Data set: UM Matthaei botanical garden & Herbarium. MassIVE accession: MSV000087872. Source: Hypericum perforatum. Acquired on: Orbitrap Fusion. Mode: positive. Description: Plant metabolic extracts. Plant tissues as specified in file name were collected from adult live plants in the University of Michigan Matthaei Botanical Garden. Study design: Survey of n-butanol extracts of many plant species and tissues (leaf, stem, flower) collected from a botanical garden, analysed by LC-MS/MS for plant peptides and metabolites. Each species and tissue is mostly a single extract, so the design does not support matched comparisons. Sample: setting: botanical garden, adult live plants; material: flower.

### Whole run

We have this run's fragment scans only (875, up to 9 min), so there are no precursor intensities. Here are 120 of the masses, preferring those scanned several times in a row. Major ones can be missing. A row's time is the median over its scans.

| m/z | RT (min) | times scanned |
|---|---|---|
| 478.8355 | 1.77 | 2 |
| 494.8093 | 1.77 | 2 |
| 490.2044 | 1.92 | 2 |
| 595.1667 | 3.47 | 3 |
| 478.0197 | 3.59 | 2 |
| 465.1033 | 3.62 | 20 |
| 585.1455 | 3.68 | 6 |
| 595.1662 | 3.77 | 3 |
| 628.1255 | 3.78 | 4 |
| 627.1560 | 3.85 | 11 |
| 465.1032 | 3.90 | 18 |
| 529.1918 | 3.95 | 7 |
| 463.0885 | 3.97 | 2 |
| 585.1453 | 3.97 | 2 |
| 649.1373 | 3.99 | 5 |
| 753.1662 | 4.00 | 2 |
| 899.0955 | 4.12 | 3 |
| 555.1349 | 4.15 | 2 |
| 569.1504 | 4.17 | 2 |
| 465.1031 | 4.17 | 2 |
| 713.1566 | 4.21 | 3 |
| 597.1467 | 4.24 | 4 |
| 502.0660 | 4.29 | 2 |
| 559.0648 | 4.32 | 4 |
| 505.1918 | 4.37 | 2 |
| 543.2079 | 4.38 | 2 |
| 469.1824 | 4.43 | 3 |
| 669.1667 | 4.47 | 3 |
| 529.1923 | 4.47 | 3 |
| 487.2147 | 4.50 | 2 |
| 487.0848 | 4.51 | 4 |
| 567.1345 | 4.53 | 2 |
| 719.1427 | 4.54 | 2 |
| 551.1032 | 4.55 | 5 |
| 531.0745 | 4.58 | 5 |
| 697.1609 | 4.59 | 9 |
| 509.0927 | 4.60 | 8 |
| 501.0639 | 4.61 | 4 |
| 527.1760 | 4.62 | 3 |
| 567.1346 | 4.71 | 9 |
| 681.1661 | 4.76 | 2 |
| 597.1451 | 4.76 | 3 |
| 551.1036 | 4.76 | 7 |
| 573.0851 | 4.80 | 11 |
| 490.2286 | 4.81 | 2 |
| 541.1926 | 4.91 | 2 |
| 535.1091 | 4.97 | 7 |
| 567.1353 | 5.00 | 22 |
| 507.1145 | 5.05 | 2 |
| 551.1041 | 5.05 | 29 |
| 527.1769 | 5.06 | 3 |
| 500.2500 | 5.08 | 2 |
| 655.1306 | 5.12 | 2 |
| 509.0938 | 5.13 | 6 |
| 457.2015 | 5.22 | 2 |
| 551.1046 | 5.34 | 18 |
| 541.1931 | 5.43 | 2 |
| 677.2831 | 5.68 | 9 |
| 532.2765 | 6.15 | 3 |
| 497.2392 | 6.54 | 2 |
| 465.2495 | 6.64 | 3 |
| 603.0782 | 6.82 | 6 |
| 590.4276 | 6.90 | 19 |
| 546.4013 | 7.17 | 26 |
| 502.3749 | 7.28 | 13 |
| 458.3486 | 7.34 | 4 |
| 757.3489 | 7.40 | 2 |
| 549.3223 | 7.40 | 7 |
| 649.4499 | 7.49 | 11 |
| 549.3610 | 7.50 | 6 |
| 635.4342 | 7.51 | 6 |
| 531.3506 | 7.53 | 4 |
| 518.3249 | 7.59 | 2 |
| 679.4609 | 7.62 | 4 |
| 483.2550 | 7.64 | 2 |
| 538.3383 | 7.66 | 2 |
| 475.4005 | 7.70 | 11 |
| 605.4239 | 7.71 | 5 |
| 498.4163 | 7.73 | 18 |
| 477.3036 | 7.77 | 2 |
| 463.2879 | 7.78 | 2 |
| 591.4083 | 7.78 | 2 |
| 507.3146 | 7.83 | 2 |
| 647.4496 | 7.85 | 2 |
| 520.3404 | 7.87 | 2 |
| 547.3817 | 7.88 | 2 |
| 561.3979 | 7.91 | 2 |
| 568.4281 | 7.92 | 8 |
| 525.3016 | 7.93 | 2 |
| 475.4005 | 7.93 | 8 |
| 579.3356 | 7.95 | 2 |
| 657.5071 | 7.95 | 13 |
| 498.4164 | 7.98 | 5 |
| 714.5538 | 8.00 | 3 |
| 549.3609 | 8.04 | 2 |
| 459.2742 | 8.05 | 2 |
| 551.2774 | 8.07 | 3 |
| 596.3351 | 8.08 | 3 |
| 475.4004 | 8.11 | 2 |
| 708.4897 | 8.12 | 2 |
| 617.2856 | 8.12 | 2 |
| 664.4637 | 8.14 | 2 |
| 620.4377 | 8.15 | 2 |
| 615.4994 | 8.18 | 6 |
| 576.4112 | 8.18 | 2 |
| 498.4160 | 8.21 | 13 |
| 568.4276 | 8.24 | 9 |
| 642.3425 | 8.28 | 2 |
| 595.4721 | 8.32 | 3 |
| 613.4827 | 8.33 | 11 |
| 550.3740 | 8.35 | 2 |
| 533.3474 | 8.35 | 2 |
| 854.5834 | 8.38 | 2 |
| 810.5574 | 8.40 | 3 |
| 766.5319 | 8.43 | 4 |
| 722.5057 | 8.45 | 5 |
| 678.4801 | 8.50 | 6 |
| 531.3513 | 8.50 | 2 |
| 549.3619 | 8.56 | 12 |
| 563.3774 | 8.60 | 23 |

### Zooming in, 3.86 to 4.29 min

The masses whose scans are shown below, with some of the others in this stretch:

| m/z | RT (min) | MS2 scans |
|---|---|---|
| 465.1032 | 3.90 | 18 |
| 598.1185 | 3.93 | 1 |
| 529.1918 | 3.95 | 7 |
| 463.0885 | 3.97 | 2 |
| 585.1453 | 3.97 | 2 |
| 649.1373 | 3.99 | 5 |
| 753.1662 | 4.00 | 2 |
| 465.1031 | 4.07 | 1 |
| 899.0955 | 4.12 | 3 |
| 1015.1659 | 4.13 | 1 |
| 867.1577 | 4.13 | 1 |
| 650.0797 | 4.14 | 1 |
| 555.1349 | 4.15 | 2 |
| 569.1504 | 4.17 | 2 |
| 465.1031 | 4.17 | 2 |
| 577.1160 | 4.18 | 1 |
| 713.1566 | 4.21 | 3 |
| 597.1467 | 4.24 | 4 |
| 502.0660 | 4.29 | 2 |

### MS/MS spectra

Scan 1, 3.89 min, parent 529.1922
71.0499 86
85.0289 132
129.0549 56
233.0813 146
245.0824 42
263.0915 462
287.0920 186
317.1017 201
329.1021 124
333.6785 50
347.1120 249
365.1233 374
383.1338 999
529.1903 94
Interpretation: C24H33O13+; most likely C24H32O13 as [M+H]+. No structure assigned. Likely class: Organooxygen compounds.
Assigned peaks:
  529.1903 C24H33O13+ (precursor)
  383.1338 C18H23O9+
  365.1233 C18H21O8+
  347.1120 C18H19O7+
  317.1017 C17H17O6+
  287.0920 C16H15O5+
  263.0915 C14H15O5+
  245.0824 C14H13O4+
  233.0813 C13H13O4+
  129.0549 C6H9O3+
  85.0289 C4H5O2+
  71.0499 C4H7O+

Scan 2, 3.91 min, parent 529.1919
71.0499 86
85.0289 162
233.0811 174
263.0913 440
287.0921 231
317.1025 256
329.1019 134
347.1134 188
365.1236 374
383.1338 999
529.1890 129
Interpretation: C24H33O13+; most likely C24H32O13 as [M+H]+. No structure assigned. Likely class: Organooxygen compounds.
Assigned peaks:
  529.1890 C24H33O13+ (precursor)
  383.1338 C18H23O9+
  365.1236 C18H21O8+
  347.1134 C18H19O7+
  317.1025 C17H17O6+
  287.0921 C16H15O5+
  263.0913 C14H15O5+
  233.0811 C13H13O4+
  85.0289 C4H5O2+
  71.0499 C4H7O+

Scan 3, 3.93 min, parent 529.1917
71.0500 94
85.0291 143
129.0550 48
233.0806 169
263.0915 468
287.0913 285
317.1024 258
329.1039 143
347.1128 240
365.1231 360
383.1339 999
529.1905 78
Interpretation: C24H33O13+; most likely C24H32O13 as [M+H]+. No structure assigned. Likely class: Organooxygen compounds.
Assigned peaks:
  529.1905 C24H33O13+ (precursor)
  383.1339 C18H23O9+
  365.1231 C18H21O8+
  347.1128 C18H19O7+
  317.1024 C17H17O6+
  287.0913 C16H15O5+
  263.0915 C14H15O5+
  233.0806 C13H13O4+
  129.0550 C6H9O3+
  85.0291 C4H5O2+
  71.0500 C4H7O+

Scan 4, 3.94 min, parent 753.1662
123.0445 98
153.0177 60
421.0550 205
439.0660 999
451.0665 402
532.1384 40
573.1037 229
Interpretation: C36H33O18+; most likely C36H32O18 as [M+H]+. No structure assigned.
Assigned peaks:
  573.1037 C30H21O12+
  451.0665 C23H15O10+
  439.0660 C22H15O10+
  421.0550 C22H13O9+
  153.0177 C7H5O4+
  123.0445 C7H7O2+

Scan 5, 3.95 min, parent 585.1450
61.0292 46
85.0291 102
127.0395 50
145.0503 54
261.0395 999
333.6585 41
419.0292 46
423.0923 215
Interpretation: C25H29O16+; most likely C25H28O16 as [M+H]+. No structure assigned. Likely class: Benzopyrans.
Assigned peaks:
  423.0923 C19H19O11+
  261.0395 C13H9O6+
  145.0503 C6H9O4+
  127.0395 C6H7O3+
  85.0291 C4H5O2+
  61.0292 C2H5O2+

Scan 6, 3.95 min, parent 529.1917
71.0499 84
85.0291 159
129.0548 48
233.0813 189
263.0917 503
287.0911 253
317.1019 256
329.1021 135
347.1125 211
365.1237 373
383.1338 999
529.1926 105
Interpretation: C24H33O13+; most likely C24H32O13 as [M+H]+. No structure assigned.
Assigned peaks:
  529.1926 C24H33O13+ (precursor)
  383.1338 C18H23O9+
  365.1237 C18H21O8+
  347.1125 C18H19O7+
  317.1019 C17H17O6+
  287.0911 C16H15O5+
  263.0917 C14H15O5+
  233.0813 C13H13O4+
  129.0548 C6H9O3+
  85.0291 C4H5O2+
  71.0499 C4H7O+

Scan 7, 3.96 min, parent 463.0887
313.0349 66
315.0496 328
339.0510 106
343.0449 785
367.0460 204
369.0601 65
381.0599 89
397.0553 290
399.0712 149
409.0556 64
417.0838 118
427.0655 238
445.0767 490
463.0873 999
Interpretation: The ion is C21H19O12+. Likely class: Flavonoids.
Assigned peaks:
  463.0873 C21H19O12+ (precursor)
  445.0767 C21H17O11+ loss of H2O
  427.0655 C21H15O10+ loss of 2 H2O
  417.0838 C20H17O10+ loss of CH2O2
  409.0556 C21H13O9+ loss of 3 H2O
  399.0712 C20H15O9+ loss of CH2O2 + H2O
  397.0553 C20H13O9+
  381.0599 C20H13O8+
  369.0601 C19H13O8+ loss of C2H6O4
  367.0460 C19H11O8+
  343.0449 C17H11O8+
  339.0510 C18H11O7+
  315.0496 C16H11O7+
  313.0349 C16H9O7+

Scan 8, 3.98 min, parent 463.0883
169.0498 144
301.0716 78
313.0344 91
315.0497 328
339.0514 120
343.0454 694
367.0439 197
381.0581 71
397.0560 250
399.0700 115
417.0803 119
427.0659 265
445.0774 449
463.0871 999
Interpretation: The ion is C21H19O12+.
Assigned peaks:
  463.0871 C21H19O12+ (precursor)
  445.0774 C21H17O11+ loss of H2O
  427.0659 C21H15O10+ loss of 2 H2O
  417.0803 C20H17O10+ loss of CH2O2
  399.0700 C20H15O9+ loss of CH2O2 + H2O
  397.0560 C20H13O9+
  367.0439 C19H11O8+
  343.0454 C17H11O8+
  339.0514 C18H11O7+
  315.0497 C16H11O7+
  313.0344 C16H9O7+
  301.0716 C16H13O6+
  169.0498 C8H9O4+

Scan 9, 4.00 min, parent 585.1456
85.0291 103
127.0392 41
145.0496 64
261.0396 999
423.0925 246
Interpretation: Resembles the [M+H]+ spectrum of a known compound (O=c1c(OC2OC(CO)C(O)C(O)C2O)c(-c2ccc(O)cc2)oc2cc(OC3OC(CO)C(O)C(O)C3O)cc(O)c12, m/z 611.1607); the precursor differs by -C2H2. Ion C25H29O16+, neutral C25H28O16. Likely change: C2H2 fewer.
Assigned peaks:
  423.0925 C19H19O11+
  261.0396 C13H9O6+
  145.0496 C6H9O4+
  127.0392 C6H7O3+
  85.0291 C4H5O2+

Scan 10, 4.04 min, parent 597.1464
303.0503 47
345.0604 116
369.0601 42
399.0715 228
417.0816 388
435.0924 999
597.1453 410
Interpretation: The ion is C26H29O16+.
Assigned peaks:
  597.1453 C26H29O16+ (precursor)
  435.0924 C20H19O11+
  417.0816 C20H17O10+
  399.0715 C20H15O9+
  369.0601 C19H13O8+
  345.0604 C17H13O8+
  303.0503 C15H11O7+

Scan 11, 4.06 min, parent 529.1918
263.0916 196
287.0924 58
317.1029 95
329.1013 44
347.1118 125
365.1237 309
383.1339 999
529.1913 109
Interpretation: The ion is C24H33O13+. Likely class: Organooxygen compounds.
Assigned peaks:
  529.1913 C24H33O13+ (precursor)
  383.1339 C18H23O9+
  365.1237 C18H21O8+
  347.1118 C18H19O7+
  317.1029 C17H17O6+
  287.0924 C16H15O5+
  263.0916 C14H15O5+

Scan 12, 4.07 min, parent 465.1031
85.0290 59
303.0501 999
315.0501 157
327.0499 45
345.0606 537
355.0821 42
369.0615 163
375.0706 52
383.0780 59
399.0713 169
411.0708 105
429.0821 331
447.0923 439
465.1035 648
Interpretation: The ion is C21H21O12+.
Assigned peaks:
  465.1035 C21H21O12+ (precursor)
  447.0923 C21H19O11+ loss of H2O
  429.0821 C21H17O10+ loss of 2 H2O
  411.0708 C21H15O9+ loss of 3 H2O
  399.0713 C20H15O9+
  383.0780 C20H15O8+
  375.0706 C18H15O9+ loss of C3H6O3
  369.0615 C19H13O8+
  355.0821 C19H15O7+
  345.0606 C17H13O8+
  327.0499 C17H11O7+
  315.0501 C16H11O7+
  303.0501 C15H11O7+
  85.0290 C4H5O2+

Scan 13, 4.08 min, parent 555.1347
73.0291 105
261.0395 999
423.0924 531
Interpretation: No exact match. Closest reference: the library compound, COc1cc(O)c2c(=O)c(OC3OC(CO)C(O)C(O)C3OC3OCC(O)C(O)C3O)c(-c3ccc(O)c(O)c3)oc2c1 ([M+H]+ 611.1607), shifted by -56.0262 (-C3H4O). So [M+H]+ of C24H26O15. The formula is firmer than the structure.
Assigned peaks:
  423.0924 C19H19O11+
  261.0395 C13H9O6+
  73.0291 C3H5O2+

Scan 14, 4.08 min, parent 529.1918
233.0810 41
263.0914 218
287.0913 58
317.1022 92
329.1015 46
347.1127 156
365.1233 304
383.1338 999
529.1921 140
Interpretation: The ion is C24H33O13+. Likely class: Organooxygen compounds.
Assigned peaks:
  529.1921 C24H33O13+ (precursor)
  383.1338 C18H23O9+
  365.1233 C18H21O8+
  347.1127 C18H19O7+
  317.1022 C17H17O6+
  287.0913 C16H15O5+
  263.0914 C14H15O5+
  233.0810 C13H13O4+

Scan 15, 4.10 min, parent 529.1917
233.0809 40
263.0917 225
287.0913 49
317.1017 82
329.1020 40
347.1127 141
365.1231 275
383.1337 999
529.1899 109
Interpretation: The ion is C24H33O13+.
Assigned peaks:
  529.1899 C24H33O13+ (precursor)
  383.1337 C18H23O9+
  365.1231 C18H21O8+
  347.1127 C18H19O7+
  317.1017 C17H17O6+
  287.0913 C16H15O5+
  263.0917 C14H15O5+
  233.0809 C13H13O4+

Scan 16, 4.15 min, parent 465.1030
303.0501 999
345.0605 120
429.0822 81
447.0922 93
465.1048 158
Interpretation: The ion is C21H21O12+. Likely class: Flavonoids.
Assigned peaks:
  465.1048 C21H21O12+ (precursor)
  447.0922 C21H19O11+ loss of H2O
  429.0822 C21H17O10+ loss of 2 H2O
  345.0605 C17H13O8+
  303.0501 C15H11O7+

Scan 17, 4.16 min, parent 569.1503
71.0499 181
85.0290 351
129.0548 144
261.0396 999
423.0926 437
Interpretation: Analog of kaempferol-3-O-rutinoside (CC1OC(OCC2OC(Oc3c(-c4ccc(O)cc4)oc4cc(O)cc(O)c4c3=O)C(O)C(O)C2O)C(O)C(O)C1O); mass difference -26.0157, -C2H2. Formula C25H28O15, [M+H]+. Likely change: C2H2 fewer.
Assigned peaks:
  423.0926 C19H19O11+
  261.0396 C13H9O6+
  129.0548 C6H9O3+
  85.0290 C4H5O2+
  71.0499 C4H7O+

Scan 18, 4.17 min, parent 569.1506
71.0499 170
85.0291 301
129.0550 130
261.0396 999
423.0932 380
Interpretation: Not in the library, but it fragments like kaempferol-3-O-rutinoside (CC1OC(OCC2OC(Oc3c(-c4ccc(O)cc4)oc4cc(O)cc(O)c4c3=O)C(O)C(O)C2O)C(O)C(O)C1O) offset by -26.0157 = -C2H2. That gives C25H28O15 ([M+H]+). Most simply C2H2 fewer, position undetermined.
Assigned peaks:
  423.0932 C19H19O11+
  261.0396 C13H9O6+
  129.0550 C6H9O3+
  85.0291 C4H5O2+
  71.0499 C4H7O+

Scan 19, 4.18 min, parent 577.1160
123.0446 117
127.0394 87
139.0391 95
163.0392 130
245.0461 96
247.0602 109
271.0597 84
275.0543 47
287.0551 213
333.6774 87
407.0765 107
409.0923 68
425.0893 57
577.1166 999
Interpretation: Appears at about the same time as scan 13, and the two masses fit one molecule, C24H26O15, as [M+H]+ there and [M+Na]+ here. From this scan alone: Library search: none. No confident formula. Small ions: 139.0391 C7H7O3+, 127.0394 C6H7O3+, 123.0446 C7H7O2+.

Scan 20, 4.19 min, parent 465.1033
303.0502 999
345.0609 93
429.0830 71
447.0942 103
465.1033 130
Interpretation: The ion is C21H21O12+. Likely class: Flavonoids.
Assigned peaks:
  465.1033 C21H21O12+ (precursor)
  447.0942 C21H19O11+ loss of H2O
  429.0830 C21H17O10+ loss of 2 H2O
  345.0609 C17H13O8+
  303.0502 C15H11O7+

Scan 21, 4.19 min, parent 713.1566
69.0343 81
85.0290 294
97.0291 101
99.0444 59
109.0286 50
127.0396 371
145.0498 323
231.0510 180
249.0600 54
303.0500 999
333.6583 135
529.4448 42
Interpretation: C30H33O20+; most likely C30H32O20 as [M+H]+. No structure assigned. Likely class: Flavonoids.
Assigned peaks:
  303.0500 C15H11O7+
  249.0600 C9H13O8+
  231.0510 C9H11O7+
  145.0498 C6H9O4+
  127.0396 C6H7O3+
  109.0286 C6H5O2+
  99.0444 C5H7O2+
  97.0291 C5H5O2+
  85.0290 C4H5O2+
  69.0343 C4H5O+

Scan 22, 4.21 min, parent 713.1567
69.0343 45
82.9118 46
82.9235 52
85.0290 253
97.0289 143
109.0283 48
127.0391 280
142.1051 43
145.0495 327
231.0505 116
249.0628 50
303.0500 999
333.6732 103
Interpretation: The ion is C30H33O20+. Likely class: Flavonoids.
Assigned peaks:
  303.0500 C15H11O7+
  231.0505 C9H11O7+
  145.0495 C6H9O4+
  127.0391 C6H7O3+
  109.0283 C6H5O2+
  97.0289 C5H5O2+
  85.0290 C4H5O2+
  69.0343 C4H5O+

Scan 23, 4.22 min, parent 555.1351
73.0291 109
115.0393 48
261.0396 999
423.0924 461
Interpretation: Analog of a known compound (COc1cc(O)c2c(=O)c(OC3OC(CO)C(O)C(O)C3OC3OCC(O)C(O)C3O)c(-c3ccc(O)c(O)c3)oc2c1); mass difference -56.0262, -C3H4O. Ion C24H27O15+, neutral C24H26O15. The link is tentative.
Assigned peaks:
  423.0924 C19H19O11+
  261.0396 C13H9O6+
  115.0393 C5H7O3+
  73.0291 C3H5O2+

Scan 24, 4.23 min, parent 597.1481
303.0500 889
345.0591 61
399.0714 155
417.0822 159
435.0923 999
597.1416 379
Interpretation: The ion is C26H29O16+. Likely class: Flavonoids.
Assigned peaks:
  597.1416 C26H29O16+ (precursor)
  435.0923 C20H19O11+
  417.0822 C20H17O10+
  399.0714 C20H15O9+
  345.0591 C17H13O8+
  303.0500 C15H11O7+

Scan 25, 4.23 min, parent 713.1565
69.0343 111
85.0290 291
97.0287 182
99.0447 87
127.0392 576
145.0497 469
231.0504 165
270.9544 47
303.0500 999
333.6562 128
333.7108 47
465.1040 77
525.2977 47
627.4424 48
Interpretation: C30H33O20+; most likely C30H32O20 as [M+H]+. No structure assigned. Likely class: Flavonoids.
Assigned peaks:
  465.1040 C21H21O12+
  303.0500 C15H11O7+
  231.0504 C9H11O7+
  145.0497 C6H9O4+
  127.0392 C6H7O3+
  99.0447 C5H7O2+
  97.0287 C5H5O2+
  85.0290 C4H5O2+
  69.0343 C4H5O+

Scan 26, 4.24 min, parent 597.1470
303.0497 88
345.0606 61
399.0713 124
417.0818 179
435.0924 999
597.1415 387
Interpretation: The ion is C26H29O16+. Likely class: Flavonoids.
Assigned peaks:
  597.1415 C26H29O16+ (precursor)
  435.0924 C20H19O11+
  417.0818 C20H17O10+
  399.0713 C20H15O9+
  345.0606 C17H13O8+
  303.0497 C15H11O7+

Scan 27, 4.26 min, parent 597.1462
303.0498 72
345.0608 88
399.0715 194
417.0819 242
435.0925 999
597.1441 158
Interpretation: The ion is C26H29O16+. Likely class: Flavonoids.
Assigned peaks:
  597.1441 C26H29O16+ (precursor)
  435.0925 C20H19O11+
  417.0819 C20H17O10+
  399.0715 C20H15O9+
  345.0608 C17H13O8+
  303.0498 C15H11O7+

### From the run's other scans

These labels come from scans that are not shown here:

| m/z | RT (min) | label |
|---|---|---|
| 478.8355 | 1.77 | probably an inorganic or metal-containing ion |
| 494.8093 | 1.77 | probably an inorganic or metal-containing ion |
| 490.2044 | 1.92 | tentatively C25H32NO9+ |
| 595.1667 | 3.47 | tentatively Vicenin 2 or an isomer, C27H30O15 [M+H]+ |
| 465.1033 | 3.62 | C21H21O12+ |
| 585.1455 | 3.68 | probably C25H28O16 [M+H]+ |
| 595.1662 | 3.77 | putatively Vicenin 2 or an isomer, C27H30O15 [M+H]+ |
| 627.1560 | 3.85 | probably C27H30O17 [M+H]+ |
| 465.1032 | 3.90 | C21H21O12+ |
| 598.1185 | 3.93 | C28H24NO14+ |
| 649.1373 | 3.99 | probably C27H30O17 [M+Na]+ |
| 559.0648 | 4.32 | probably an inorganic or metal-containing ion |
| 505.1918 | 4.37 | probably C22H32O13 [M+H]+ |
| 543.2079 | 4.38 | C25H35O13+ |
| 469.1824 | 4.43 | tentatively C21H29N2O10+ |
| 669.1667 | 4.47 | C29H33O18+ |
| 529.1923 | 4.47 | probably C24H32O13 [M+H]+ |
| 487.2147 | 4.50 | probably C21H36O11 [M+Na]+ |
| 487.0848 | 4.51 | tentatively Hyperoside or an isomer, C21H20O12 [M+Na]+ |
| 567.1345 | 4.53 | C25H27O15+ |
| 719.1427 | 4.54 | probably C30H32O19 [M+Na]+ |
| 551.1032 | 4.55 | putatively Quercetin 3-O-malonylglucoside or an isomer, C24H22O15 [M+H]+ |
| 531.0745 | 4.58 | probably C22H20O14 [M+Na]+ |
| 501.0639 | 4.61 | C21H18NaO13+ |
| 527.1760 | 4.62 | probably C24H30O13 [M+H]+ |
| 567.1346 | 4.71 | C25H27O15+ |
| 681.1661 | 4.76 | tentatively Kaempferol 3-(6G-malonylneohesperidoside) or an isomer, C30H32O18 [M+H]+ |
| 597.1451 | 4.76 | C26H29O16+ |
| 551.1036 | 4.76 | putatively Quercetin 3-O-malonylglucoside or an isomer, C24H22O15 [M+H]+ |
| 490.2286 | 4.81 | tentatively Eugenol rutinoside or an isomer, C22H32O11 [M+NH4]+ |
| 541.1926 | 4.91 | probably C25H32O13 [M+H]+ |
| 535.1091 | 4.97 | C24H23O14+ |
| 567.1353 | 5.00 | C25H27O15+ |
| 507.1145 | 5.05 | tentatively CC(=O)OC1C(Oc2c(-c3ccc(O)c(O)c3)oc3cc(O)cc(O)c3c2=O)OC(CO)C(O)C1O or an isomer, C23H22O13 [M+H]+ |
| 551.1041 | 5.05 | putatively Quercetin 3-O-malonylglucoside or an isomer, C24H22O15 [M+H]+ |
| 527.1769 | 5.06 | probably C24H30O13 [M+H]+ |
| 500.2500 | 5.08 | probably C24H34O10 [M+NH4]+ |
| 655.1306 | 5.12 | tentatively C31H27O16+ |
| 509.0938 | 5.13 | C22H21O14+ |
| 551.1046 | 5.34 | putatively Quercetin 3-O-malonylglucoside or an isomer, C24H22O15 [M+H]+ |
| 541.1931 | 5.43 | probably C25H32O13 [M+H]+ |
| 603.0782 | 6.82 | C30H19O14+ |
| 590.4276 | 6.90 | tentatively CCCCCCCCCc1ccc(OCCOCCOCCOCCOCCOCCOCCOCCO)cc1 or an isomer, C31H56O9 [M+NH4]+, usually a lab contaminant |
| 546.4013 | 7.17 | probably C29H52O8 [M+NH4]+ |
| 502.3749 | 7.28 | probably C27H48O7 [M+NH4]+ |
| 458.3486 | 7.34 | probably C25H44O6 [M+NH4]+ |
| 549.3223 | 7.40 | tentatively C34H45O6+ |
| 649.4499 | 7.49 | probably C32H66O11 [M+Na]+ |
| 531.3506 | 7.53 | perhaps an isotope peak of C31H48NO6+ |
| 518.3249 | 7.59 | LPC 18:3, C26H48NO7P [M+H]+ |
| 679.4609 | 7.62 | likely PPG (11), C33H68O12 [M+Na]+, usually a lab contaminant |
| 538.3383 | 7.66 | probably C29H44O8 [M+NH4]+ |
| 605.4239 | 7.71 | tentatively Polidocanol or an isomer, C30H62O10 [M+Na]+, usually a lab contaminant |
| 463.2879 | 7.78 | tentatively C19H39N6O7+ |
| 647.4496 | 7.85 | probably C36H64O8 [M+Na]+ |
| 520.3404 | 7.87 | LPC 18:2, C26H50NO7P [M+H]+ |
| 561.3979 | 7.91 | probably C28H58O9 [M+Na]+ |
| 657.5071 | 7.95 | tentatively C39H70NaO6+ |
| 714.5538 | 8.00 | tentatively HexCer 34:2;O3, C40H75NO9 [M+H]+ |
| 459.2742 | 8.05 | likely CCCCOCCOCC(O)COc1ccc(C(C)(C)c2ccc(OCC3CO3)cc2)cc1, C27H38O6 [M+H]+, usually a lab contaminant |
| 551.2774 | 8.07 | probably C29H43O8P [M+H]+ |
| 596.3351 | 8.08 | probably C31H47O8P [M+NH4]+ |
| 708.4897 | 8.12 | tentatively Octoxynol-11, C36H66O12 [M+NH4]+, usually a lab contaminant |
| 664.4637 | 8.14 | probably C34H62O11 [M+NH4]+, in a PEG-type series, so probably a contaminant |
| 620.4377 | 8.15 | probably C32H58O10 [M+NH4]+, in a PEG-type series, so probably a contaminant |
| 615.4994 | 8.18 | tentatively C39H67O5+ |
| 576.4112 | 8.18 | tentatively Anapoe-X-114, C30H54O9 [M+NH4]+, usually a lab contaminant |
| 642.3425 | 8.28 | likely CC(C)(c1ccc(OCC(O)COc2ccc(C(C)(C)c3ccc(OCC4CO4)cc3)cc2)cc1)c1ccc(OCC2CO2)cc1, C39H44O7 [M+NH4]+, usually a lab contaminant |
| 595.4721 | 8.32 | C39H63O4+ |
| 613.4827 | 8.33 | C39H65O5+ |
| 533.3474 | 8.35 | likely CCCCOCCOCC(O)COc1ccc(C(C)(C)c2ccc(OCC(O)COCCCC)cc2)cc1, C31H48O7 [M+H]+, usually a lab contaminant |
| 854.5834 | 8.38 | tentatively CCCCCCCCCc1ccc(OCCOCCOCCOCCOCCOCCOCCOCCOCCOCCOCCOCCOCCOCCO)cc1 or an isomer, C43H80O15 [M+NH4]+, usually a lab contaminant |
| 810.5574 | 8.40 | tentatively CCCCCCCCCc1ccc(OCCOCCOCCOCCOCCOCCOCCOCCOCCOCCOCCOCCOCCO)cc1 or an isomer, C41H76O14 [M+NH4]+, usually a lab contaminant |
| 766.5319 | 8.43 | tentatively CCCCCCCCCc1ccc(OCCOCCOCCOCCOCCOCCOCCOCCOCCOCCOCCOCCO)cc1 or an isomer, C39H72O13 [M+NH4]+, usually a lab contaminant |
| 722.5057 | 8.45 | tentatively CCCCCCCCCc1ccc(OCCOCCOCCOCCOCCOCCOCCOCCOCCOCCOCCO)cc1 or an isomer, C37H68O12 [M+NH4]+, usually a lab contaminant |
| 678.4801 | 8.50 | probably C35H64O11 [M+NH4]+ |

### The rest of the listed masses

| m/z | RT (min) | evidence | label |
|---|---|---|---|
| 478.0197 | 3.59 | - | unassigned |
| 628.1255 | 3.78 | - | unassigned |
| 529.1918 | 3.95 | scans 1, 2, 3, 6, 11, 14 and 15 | probably C24H32O13 [M+H]+ |
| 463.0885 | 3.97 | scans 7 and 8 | C21H19O12+ |
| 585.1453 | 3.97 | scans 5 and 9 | probably C25H28O16 [M+H]+ |
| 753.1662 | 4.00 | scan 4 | probably C36H32O18 [M+H]+ |
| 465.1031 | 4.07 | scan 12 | C21H21O12+ |
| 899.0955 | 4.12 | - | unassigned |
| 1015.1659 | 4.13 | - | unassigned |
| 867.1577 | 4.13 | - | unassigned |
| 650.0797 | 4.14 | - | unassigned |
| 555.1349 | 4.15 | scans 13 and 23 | probably C24H26O15 [M+H]+ |
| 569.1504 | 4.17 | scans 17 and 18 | probably C25H28O15 [M+H]+ |
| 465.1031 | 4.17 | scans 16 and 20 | C21H21O12+ |
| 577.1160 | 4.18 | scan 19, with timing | probably [M+Na]+ of the molecule that gives 555.1349 (C24H26O15) |
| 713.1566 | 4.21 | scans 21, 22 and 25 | probably C30H32O20 [M+H]+ |
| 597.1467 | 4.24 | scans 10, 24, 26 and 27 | C26H29O16+ |
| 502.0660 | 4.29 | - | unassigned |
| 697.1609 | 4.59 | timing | probably [M+H]+ of the molecule that gives 719.1427 (C30H32O19) |
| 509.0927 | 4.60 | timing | probably [M+H]+ of the molecule that gives 531.0745 (C22H20O14) |
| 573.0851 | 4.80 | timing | probably [M+Na]+ of the molecule that gives 551.1036 (putatively Quercetin 3-O-malonylglucoside or an isomer) |
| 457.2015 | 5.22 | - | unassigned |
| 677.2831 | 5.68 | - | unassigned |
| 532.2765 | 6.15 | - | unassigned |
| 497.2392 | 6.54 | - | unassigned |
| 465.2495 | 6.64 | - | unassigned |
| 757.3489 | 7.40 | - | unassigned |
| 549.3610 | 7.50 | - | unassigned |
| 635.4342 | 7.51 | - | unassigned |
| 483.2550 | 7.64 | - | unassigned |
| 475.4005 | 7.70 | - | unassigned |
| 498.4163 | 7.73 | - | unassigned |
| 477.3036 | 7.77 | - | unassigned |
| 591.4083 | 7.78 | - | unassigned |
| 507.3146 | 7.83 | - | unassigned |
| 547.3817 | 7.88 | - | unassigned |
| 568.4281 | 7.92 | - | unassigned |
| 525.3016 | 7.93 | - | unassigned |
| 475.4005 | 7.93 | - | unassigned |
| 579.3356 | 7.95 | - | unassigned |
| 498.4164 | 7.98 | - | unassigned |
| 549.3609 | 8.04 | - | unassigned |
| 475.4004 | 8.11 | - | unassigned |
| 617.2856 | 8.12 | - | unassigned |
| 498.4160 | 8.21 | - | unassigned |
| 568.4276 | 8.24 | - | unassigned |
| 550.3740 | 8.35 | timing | probably [M+NH4]+ of the molecule that gives 533.3474 (C31H48O7), usually a lab contaminant |
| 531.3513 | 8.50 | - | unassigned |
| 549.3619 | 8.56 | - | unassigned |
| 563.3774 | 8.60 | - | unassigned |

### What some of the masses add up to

- At 4.15 min, 2 masses probably come from one molecule, C24H26O15: 555.1349 [M+H]+ and 577.1160 [M+Na]+.
- At 4.54 min, 2 masses probably come from one molecule, C30H32O19: 719.1427 [M+Na]+ and 697.1609 [M+H]+.
- At 4.58 min, 2 masses probably come from one molecule, C22H20O14: 531.0745 [M+Na]+ and 509.0927 [M+H]+.
- At 4.76 min, 2 masses probably come from one molecule, putatively Quercetin 3-O-malonylglucoside or an isomer (C24H22O15): 551.1036 [M+H]+ and 573.0851 [M+Na]+.
- At 8.35 min, 2 masses probably come from one molecule, likely CCCCOCCOCC(O)COc1ccc(C(C)(C)c2ccc(OCC(O)COCCCC)cc2)cc1 (C31H48O7), usually a lab contaminant: 533.3474 [M+H]+ and 550.3740 [M+NH4]+.